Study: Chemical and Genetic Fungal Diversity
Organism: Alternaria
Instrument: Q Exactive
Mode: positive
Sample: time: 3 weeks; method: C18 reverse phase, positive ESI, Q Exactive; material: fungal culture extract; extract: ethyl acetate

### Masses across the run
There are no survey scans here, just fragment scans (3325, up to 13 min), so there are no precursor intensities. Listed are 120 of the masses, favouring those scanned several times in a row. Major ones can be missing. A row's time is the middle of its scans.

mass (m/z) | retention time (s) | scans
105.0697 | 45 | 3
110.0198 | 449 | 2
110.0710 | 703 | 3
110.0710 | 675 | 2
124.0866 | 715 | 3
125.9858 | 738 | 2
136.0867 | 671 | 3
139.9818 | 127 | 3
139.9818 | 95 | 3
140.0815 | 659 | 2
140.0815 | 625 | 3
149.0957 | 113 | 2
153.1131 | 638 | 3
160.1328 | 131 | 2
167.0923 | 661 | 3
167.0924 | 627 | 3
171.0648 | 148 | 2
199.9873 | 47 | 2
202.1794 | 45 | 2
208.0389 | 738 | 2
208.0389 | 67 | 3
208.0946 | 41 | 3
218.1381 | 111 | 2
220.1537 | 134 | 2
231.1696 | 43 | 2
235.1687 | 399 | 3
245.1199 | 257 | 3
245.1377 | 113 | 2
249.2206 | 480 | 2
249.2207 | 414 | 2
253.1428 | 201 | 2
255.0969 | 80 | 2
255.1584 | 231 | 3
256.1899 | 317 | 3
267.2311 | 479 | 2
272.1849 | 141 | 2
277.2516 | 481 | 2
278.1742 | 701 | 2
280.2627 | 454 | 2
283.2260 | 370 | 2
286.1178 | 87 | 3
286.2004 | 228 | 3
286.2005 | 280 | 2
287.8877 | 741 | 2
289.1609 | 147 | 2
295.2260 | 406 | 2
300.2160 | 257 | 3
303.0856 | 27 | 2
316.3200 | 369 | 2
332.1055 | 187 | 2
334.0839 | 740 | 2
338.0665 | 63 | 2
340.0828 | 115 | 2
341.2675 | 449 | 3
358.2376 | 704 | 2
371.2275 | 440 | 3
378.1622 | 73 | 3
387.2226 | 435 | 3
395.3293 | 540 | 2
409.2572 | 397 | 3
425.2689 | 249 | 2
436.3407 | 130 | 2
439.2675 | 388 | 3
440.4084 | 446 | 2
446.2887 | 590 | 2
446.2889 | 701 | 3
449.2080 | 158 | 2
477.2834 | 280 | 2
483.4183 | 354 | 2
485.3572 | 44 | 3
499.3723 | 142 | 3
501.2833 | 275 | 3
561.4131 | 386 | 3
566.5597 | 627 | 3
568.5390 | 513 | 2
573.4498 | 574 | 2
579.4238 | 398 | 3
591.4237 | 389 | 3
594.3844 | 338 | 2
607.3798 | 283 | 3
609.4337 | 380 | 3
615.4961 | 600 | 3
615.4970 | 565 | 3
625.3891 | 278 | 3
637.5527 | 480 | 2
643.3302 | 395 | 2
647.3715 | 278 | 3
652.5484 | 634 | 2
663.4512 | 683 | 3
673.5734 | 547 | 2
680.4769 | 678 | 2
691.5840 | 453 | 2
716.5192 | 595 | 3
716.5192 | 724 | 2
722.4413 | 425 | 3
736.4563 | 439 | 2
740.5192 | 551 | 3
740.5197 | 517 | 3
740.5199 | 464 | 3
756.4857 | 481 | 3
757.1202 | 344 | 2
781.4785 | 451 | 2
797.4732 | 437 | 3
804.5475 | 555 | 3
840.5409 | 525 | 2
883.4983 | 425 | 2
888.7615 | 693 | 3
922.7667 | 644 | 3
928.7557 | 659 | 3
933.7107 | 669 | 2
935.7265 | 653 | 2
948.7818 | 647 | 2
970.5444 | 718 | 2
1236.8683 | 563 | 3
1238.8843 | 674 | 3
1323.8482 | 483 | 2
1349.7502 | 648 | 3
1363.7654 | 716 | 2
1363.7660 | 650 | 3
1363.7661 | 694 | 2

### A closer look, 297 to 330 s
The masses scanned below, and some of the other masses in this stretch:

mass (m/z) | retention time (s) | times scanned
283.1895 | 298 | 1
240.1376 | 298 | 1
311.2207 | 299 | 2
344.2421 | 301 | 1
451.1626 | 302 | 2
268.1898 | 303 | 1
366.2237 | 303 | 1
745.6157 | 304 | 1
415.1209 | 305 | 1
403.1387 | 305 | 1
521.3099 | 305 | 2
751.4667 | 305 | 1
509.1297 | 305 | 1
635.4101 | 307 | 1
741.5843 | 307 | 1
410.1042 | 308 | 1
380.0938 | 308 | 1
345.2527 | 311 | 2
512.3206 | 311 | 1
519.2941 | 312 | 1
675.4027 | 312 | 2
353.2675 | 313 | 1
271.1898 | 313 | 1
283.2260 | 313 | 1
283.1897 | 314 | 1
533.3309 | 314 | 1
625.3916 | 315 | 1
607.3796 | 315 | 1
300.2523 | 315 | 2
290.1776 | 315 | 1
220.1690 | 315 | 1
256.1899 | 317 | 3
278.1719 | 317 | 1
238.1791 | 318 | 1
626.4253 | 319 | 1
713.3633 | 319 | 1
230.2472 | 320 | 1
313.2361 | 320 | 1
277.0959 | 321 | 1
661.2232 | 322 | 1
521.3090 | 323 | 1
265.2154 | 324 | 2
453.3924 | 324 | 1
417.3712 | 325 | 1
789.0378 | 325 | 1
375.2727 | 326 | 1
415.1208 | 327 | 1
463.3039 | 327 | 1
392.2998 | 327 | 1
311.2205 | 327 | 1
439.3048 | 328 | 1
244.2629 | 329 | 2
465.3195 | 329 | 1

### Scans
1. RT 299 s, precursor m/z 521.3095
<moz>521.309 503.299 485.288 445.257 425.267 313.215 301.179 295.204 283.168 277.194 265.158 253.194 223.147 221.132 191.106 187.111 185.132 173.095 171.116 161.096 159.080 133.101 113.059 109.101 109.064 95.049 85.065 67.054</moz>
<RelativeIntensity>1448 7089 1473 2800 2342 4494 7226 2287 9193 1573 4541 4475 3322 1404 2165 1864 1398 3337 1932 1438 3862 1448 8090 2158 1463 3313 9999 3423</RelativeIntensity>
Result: The ion is C29H45O8+. (p = 1.00).
Assigned peaks:
521.309: C29H45O8+ (precursor)
503.299: C29H43O7+ loss of H2O
485.288: C29H41O6+ loss of 2 H2O
445.257: C26H37O6+ loss of C3H8O2
425.267: C27H37O4+
313.215: C21H29O2+
301.179: C19H25O3+
295.204: C21H27O+
283.168: C19H23O2+
277.194: C21H25+
265.158: C19H21O+
253.194: C19H25+
223.147: C17H19+
221.132: C17H17+
191.106: C12H15O2+
187.111: C13H15O+
185.132: C14H17+
173.095: C12H13O+
171.116: C13H15+
161.096: C11H13O+
159.080: C11H11O+
133.101: C10H13+
113.059: C6H9O2+
109.101: C8H13+
109.064: C7H9O+
95.049: C6H7O+
85.065: C5H9O+
67.054: C5H7+

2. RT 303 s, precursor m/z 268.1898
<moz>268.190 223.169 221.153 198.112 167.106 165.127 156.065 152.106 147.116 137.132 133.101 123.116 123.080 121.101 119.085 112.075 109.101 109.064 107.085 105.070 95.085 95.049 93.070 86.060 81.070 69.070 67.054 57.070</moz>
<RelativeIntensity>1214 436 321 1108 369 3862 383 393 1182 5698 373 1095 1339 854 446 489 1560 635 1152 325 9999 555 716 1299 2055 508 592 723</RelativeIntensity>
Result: The ion is C15H26NO3+. (p = 1.00).
Assigned peaks:
268.190: C15H26NO3+ (precursor)
223.169: C14H23O2+ loss of CH3NO
198.112: C10H16NO3+ loss of C5H10
165.127: C11H17O+ loss of C4H9NO2
147.116: C11H15+ loss of C4H11NO3
137.132: C10H17+ loss of C5H9NO3
123.116: C9H15+ loss of C6H11NO3
123.080: C8H11O+ loss of C7H15NO2
119.085: C9H11+ loss of C6H15NO3
112.075: C6H10NO+ loss of C9H16O2
109.101: C8H13+ loss of C7H13NO3
109.064: C7H9O+ loss of C8H17NO2
107.085: C8H11+ loss of C7H15NO3
95.085: C7H11+ loss of C8H15NO3
95.049: C6H7O+ loss of C9H19NO2
93.070: C7H9+ loss of C8H17NO3
86.060: C4H8NO+ loss of C11H18O2
81.070: C6H9+ loss of C9H17NO3
69.070: C5H9+ loss of C10H17NO3
67.054: C5H7+
57.070: C4H9+

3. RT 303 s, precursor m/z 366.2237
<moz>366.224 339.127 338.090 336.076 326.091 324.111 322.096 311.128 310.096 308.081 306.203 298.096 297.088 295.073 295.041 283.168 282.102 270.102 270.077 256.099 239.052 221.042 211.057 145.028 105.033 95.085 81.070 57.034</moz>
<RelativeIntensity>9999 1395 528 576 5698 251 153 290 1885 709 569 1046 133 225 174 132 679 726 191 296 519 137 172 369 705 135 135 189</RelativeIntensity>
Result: Ion formula probably C18H33NNaO5+. A better scan would help confirm this. Some main peaks are unassigned, so the spectrum may be mixed.

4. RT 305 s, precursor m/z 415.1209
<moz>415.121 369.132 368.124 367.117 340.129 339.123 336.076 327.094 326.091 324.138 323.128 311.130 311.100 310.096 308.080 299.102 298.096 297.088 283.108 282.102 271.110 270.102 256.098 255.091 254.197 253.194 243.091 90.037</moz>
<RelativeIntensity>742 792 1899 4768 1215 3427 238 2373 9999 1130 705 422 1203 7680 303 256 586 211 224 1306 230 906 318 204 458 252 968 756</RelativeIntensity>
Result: Ion formula probably C23H19N4O2S+. Another ion of the same compound would help confirm this. (p = 0.76).
Assigned peaks:
415.121: C23H19N4O2S+ (precursor)
367.117: C22H15N4O2+ loss of CH4S
339.123: C21H15N4O+ loss of C2H4OS
326.091: C20H12N3O2+ loss of C3H7NS
323.128: C21H15N4+ loss of C2H4O2S
310.096: C20H12N3O+ loss of C3H7NOS
298.096: C19H12N3O+ loss of C4H7NOS
282.102: C19H12N3+ loss of C4H7NO2S
270.102: C18H12N3+ loss of C5H7NO2S
90.037: C3H8NS+

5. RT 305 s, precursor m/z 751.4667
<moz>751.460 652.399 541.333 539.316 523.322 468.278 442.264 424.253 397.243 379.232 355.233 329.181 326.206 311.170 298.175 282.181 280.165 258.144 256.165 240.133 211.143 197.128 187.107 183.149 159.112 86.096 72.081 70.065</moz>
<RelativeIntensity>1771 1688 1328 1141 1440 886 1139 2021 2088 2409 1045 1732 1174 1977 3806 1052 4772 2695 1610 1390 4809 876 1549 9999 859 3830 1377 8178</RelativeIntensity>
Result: Low-mass fragments fit 159.112 C7H15N2O2+, 86.096 C5H12N+, 72.081 C4H10N+, 70.065 C4H8N+. Commonly read as 86.096 (leucine or isoleucine immonium), 70.065 (proline immonium), though other structures fit.

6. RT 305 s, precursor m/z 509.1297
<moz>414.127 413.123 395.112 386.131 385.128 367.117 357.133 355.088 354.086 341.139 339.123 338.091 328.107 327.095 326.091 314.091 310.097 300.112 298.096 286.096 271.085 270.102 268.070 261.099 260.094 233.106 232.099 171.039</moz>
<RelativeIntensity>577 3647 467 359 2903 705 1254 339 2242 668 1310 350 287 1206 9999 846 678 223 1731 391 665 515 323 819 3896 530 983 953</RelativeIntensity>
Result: Low-mass fragments fit 171.039 C6H7N2O4+. Formula candidates: C25H25N4O4S2+, score 0.16.

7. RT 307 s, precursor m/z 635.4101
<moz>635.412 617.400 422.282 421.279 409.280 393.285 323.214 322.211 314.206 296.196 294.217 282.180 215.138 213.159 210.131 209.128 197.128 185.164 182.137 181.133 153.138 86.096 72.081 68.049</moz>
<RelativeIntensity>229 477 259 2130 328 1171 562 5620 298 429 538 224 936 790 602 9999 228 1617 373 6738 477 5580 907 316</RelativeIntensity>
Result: Likely formula C32H54N6O7 ([M+H]+, ion C32H55N6O7+). (p = 0.87). Class: Carboxylic acids and derivatives.
Assigned peaks:
635.412: C32H55N6O7+ (precursor)
617.400: C32H53N6O6+ loss of H2O
421.279: C22H37N4O4+
322.211: C17H28N3O3+
296.196: C15H26N3O3+
294.217: C16H28N3O2+
215.138: C10H19N2O3+
213.159: C11H21N2O2+
209.128: C11H17N2O2+
185.164: C10H21N2O+
181.133: C10H17N2O+
153.138: C9H17N2+
86.096: C5H12N+
72.081: C4H10N+

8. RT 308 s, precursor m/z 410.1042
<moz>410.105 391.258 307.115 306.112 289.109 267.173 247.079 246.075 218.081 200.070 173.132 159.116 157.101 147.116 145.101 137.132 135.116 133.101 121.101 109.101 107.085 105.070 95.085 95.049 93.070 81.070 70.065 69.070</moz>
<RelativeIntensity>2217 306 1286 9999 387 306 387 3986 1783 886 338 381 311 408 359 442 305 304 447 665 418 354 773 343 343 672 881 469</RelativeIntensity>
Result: Formula candidates: C22H20NO5S+, score 0.80. If right, neutral C22H19NO5S, [M+H]+. Assuming C22H20NO5S+: fragments: 306.112 C19H16NO3+, 246.075 C13H12NO4+, 218.081 C12H12NO3+, 200.070 C12H10NO2+, 109.101 C8H13+, 107.085 C8H11+, 95.085 C7H11+, 81.070 C6H9+, 70.065 C4H8N+, 69.070 C5H9+.

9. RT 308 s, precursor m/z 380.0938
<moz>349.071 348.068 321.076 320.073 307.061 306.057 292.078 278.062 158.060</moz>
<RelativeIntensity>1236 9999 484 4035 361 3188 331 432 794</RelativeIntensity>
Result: Precursor loses CH4O to 348.068, C2H4O2 to 320.073. Formula candidates: C21H18NO4S+, score 0.58. Assuming C21H18NO4S+: fragments: 348.068 C20H14NO3S+, 320.073 C19H14NO2S+, 306.057 C18H12NO2S+, 278.062 C17H12NOS+, 158.060 C10H8NO+.

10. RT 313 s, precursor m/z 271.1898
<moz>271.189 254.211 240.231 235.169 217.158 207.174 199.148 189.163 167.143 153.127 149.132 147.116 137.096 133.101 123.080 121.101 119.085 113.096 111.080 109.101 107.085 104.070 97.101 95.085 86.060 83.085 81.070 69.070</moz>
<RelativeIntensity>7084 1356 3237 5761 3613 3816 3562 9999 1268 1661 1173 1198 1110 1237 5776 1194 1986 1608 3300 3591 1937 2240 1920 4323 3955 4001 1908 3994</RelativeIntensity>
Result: Likely formula C15H26O4 ([M+H]+, ion C15H27O4+). (p = 0.82).
Assigned peaks:
271.189: C15H27O4+ (precursor)
235.169: C15H23O2+ loss of 2 H2O
217.158: C15H21O+ loss of 3 H2O
207.174: C14H23O+ loss of CH2O2 + H2O
199.148: C15H19+
189.163: C14H21+
167.143: C11H19O+ loss of C4H8O3
153.127: C10H17O+ loss of C5H10O3
149.132: C11H17+ loss of C4H10O4
147.116: C11H15+
137.096: C9H13O+ loss of C6H14O3
133.101: C10H13+
123.080: C8H11O+ loss of C7H16O3
119.085: C9H11+
113.096: C7H13O+ loss of C8H14O3
111.080: C7H11O+ loss of C8H16O3
109.101: C8H13+ loss of C7H14O4
107.085: C8H11+ loss of C7H16O4
97.101: C7H13+ loss of C8H14O4
95.085: C7H11+ loss of C8H16O4
83.085: C6H11+ loss of C9H16O4
81.070: C6H9+ loss of C9H18O4
69.070: C5H9+

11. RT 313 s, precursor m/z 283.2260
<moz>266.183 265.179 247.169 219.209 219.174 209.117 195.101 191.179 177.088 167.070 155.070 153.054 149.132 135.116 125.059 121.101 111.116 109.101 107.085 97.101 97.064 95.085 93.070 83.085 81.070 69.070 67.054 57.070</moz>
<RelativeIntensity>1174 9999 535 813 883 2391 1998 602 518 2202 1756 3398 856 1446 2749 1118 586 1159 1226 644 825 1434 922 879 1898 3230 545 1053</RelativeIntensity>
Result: Ion formula probably C17H31O3+.

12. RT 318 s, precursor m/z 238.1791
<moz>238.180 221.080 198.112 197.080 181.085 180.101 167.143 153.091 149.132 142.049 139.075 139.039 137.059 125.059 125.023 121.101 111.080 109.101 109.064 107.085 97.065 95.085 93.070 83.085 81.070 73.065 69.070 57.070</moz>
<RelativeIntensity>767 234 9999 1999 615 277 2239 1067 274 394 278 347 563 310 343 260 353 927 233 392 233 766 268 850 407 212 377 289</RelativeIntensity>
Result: Ion formula probably C14H24NO2+. A better scan would help confirm this. Some main peaks are unassigned, so the spectrum may be mixed.

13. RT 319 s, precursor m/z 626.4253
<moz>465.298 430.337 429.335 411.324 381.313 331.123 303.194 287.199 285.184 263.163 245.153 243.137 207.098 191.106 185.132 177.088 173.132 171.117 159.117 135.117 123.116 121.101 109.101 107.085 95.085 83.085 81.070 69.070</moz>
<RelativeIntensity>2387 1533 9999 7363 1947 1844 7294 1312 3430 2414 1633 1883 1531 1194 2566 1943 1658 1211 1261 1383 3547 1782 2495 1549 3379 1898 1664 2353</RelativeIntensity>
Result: Low-mass fragments fit 173.132 C13H17+, 171.117 C13H15+, 159.117 C12H15+, 135.117 C10H15+, 123.116 C9H15+, 109.101 C8H13+, 107.085 C8H11+, 95.085 C7H11+, 83.085 C6H11+, 81.070 C6H9+, 69.070 C5H9+.

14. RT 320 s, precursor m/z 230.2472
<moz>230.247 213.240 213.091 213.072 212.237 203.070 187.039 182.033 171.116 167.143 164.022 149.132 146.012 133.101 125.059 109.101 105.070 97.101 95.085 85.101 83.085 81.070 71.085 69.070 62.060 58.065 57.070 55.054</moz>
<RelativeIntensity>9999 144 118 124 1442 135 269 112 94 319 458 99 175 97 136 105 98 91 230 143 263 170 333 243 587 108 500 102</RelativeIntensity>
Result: Likely formula C14H31NO ([M+H]+, ion C14H32NO+). (p = 0.72).
Assigned peaks:
230.247: C14H32NO+ (precursor)
212.237: C14H30N+ loss of H2O
109.101: C8H13+
97.101: C7H13+
95.085: C7H11+
85.101: C6H13+ loss of C8H19NO
83.085: C6H11+
81.070: C6H9+
71.085: C5H11+ loss of C9H21NO
69.070: C5H9+
62.060: C2H8NO+ loss of C12H24
58.065: C3H8N+ loss of C11H24O
57.070: C4H9+ loss of C10H23NO
55.054: C4H7+

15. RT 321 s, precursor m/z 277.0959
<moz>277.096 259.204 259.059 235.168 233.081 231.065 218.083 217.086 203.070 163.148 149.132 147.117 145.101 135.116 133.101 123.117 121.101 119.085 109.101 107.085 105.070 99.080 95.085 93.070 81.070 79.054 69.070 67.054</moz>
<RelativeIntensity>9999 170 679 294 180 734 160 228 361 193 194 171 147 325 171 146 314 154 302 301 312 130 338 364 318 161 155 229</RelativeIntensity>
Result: Low-mass fragments fit 145.101 C11H13+, 123.117 C9H15+, 119.085 C9H11+, 109.101 C8H13+, 107.085 C8H11+, 105.070 C8H9+, 99.080 C6H11O+, 95.085 C7H11+, 93.070 C7H9+, 81.070 C6H9+, 79.054 C6H7+, 69.070 C5H9+, 67.054 C5H7+.

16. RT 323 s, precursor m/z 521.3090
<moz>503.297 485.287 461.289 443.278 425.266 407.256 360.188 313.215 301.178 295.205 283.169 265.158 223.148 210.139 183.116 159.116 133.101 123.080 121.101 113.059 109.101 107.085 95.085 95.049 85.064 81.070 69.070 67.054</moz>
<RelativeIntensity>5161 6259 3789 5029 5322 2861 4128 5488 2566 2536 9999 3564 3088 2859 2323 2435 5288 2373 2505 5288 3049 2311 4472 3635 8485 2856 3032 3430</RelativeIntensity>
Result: Likely formula C29H44O8 ([M+H]+, ion C29H45O8+). (p = 0.74).
Assigned peaks:
503.297: C29H43O7+ loss of H2O
461.289: C27H41O6+ loss of C2H4O2
443.278: C27H39O5+ loss of C2H6O3
425.266: C27H37O4+
407.256: C27H35O3+
313.215: C21H29O2+
301.178: C19H25O3+
295.205: C21H27O+
283.169: C19H23O2+
265.158: C19H21O+
223.148: C17H19+
210.139: C16H18+•
183.116: C14H15+
159.116: C12H15+
133.101: C10H13+
123.080: C8H11O+
113.059: C6H9O2+
109.101: C8H13+
107.085: C8H11+
95.085: C7H11+
95.049: C6H7O+
85.064: C5H9O+
81.070: C6H9+
69.070: C5H9+
67.054: C5H7+

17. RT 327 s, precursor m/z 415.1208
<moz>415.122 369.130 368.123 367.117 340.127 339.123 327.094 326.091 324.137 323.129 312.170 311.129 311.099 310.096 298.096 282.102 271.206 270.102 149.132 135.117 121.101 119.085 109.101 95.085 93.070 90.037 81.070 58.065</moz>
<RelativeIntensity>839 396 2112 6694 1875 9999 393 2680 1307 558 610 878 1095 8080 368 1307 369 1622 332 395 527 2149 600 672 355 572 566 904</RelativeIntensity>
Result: Precursor loses CH4S to 367.117. Low-mass fragments fit 119.085 C9H11+, 109.101 C8H13+, 95.085 C7H11+, 81.070 C6H9+, 58.065 C3H8N+. Formula candidates: C23H19N4O2S+, score 0.30.

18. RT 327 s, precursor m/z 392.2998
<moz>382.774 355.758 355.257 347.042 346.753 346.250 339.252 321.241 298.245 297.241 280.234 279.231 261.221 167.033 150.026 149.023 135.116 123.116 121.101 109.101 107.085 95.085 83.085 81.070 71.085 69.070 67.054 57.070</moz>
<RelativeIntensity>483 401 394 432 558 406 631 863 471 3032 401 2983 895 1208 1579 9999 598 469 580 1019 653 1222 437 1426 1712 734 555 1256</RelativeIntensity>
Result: The ion is C20H42NO6+. A better scan would help confirm this.

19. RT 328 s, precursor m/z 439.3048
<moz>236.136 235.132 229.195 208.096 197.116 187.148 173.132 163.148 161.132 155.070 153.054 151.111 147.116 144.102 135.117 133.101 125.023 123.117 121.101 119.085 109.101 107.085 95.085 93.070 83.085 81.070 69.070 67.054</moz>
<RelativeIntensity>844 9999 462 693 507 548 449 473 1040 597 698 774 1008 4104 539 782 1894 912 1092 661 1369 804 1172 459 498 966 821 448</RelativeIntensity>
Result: Ion formula probably C25H43O6+. (p = 0.58).
Ranked candidates for C25H42O6 [M+H]+:
Herboxidiene, COC(C(C)O)C(C)C1OC1(C)CC(C)C=CC=C(C)C1OC(CC(=O)O)CCC1C (0.31)
none of these (0.69)
Assigned peaks:
235.132: C14H19O3+
229.195: C17H25+
197.116: C11H17O3+
187.148: C14H19+
173.132: C13H17+
163.148: C12H19+
161.132: C12H17+
155.070: C8H11O3+
153.054: C8H9O3+
151.111: C10H15O+
147.116: C11H15+
135.117: C10H15+
133.101: C10H13+
125.023: C6H5O3+
123.117: C9H15+
119.085: C9H11+
109.101: C8H13+
107.085: C8H11+
95.085: C7H11+
93.070: C7H9+
83.085: C6H11+
81.070: C6H9+
69.070: C5H9+
67.054: C5H7+

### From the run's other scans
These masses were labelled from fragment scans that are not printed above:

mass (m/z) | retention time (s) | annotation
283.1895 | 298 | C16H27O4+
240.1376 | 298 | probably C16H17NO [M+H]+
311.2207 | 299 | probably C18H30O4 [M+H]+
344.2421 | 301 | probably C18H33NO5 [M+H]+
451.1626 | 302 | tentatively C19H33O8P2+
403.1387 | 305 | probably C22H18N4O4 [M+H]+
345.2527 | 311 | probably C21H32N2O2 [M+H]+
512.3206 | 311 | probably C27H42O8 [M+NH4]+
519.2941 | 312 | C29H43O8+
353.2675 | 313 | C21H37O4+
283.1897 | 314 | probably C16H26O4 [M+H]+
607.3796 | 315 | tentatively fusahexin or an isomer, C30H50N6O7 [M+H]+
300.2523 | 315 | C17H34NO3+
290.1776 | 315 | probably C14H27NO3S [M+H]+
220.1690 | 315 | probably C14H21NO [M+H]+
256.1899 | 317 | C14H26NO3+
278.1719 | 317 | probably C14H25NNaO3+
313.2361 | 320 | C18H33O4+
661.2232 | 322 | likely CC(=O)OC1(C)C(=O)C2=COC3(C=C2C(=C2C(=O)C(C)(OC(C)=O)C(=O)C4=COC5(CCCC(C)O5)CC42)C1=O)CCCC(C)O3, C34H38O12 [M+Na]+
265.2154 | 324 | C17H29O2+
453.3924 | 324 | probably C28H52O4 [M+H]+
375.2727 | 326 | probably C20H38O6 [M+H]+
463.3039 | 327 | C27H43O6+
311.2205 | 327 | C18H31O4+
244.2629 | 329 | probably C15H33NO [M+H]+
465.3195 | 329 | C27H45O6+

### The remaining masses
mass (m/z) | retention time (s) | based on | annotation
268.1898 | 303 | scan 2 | C15H26NO3+
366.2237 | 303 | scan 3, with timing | probably [M+Na]+ of the molecule that gives 344.2421 (C18H33NO5)
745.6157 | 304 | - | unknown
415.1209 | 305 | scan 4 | tentatively C23H19N4O2S+
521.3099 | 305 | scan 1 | C29H45O8+
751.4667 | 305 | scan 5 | unknown
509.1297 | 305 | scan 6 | unknown
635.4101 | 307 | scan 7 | probably C32H54N6O7 [M+H]+
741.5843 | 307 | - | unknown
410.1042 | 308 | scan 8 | unknown
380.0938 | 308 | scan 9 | unknown
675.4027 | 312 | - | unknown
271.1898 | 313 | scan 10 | probably C15H26O4 [M+H]+
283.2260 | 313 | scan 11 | tentatively C17H31O3+
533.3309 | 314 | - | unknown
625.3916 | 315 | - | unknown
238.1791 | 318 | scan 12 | tentatively C14H24NO2+ (the spectrum may be mixed)
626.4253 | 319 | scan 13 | unknown
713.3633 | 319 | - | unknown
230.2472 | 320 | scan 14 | probably C14H31NO [M+H]+
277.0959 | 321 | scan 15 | unknown
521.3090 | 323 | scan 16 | probably C29H44O8 [M+H]+
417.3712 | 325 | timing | probably [M+H-2H2O]+ of the molecule that gives 453.3924 (C28H52O4)
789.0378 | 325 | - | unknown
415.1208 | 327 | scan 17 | unknown
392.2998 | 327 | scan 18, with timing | probably [M+NH4]+ of the molecule that gives 375.2727 (C20H38O6)
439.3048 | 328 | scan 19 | tentatively C25H43O6+

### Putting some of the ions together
- At 301 s, 2 masses probably come from one molecule, C18H33NO5: 344.2421 [M+H]+ and 366.2237 [M+Na]+.
- At 324 s, 2 masses probably come from one molecule, C28H52O4: 453.3924 [M+H]+ and 417.3712 [M+H-2H2O]+.
- At 326 s, 2 masses probably come from one molecule, C20H38O6: 375.2727 [M+H]+ and 392.2998 [M+NH4]+.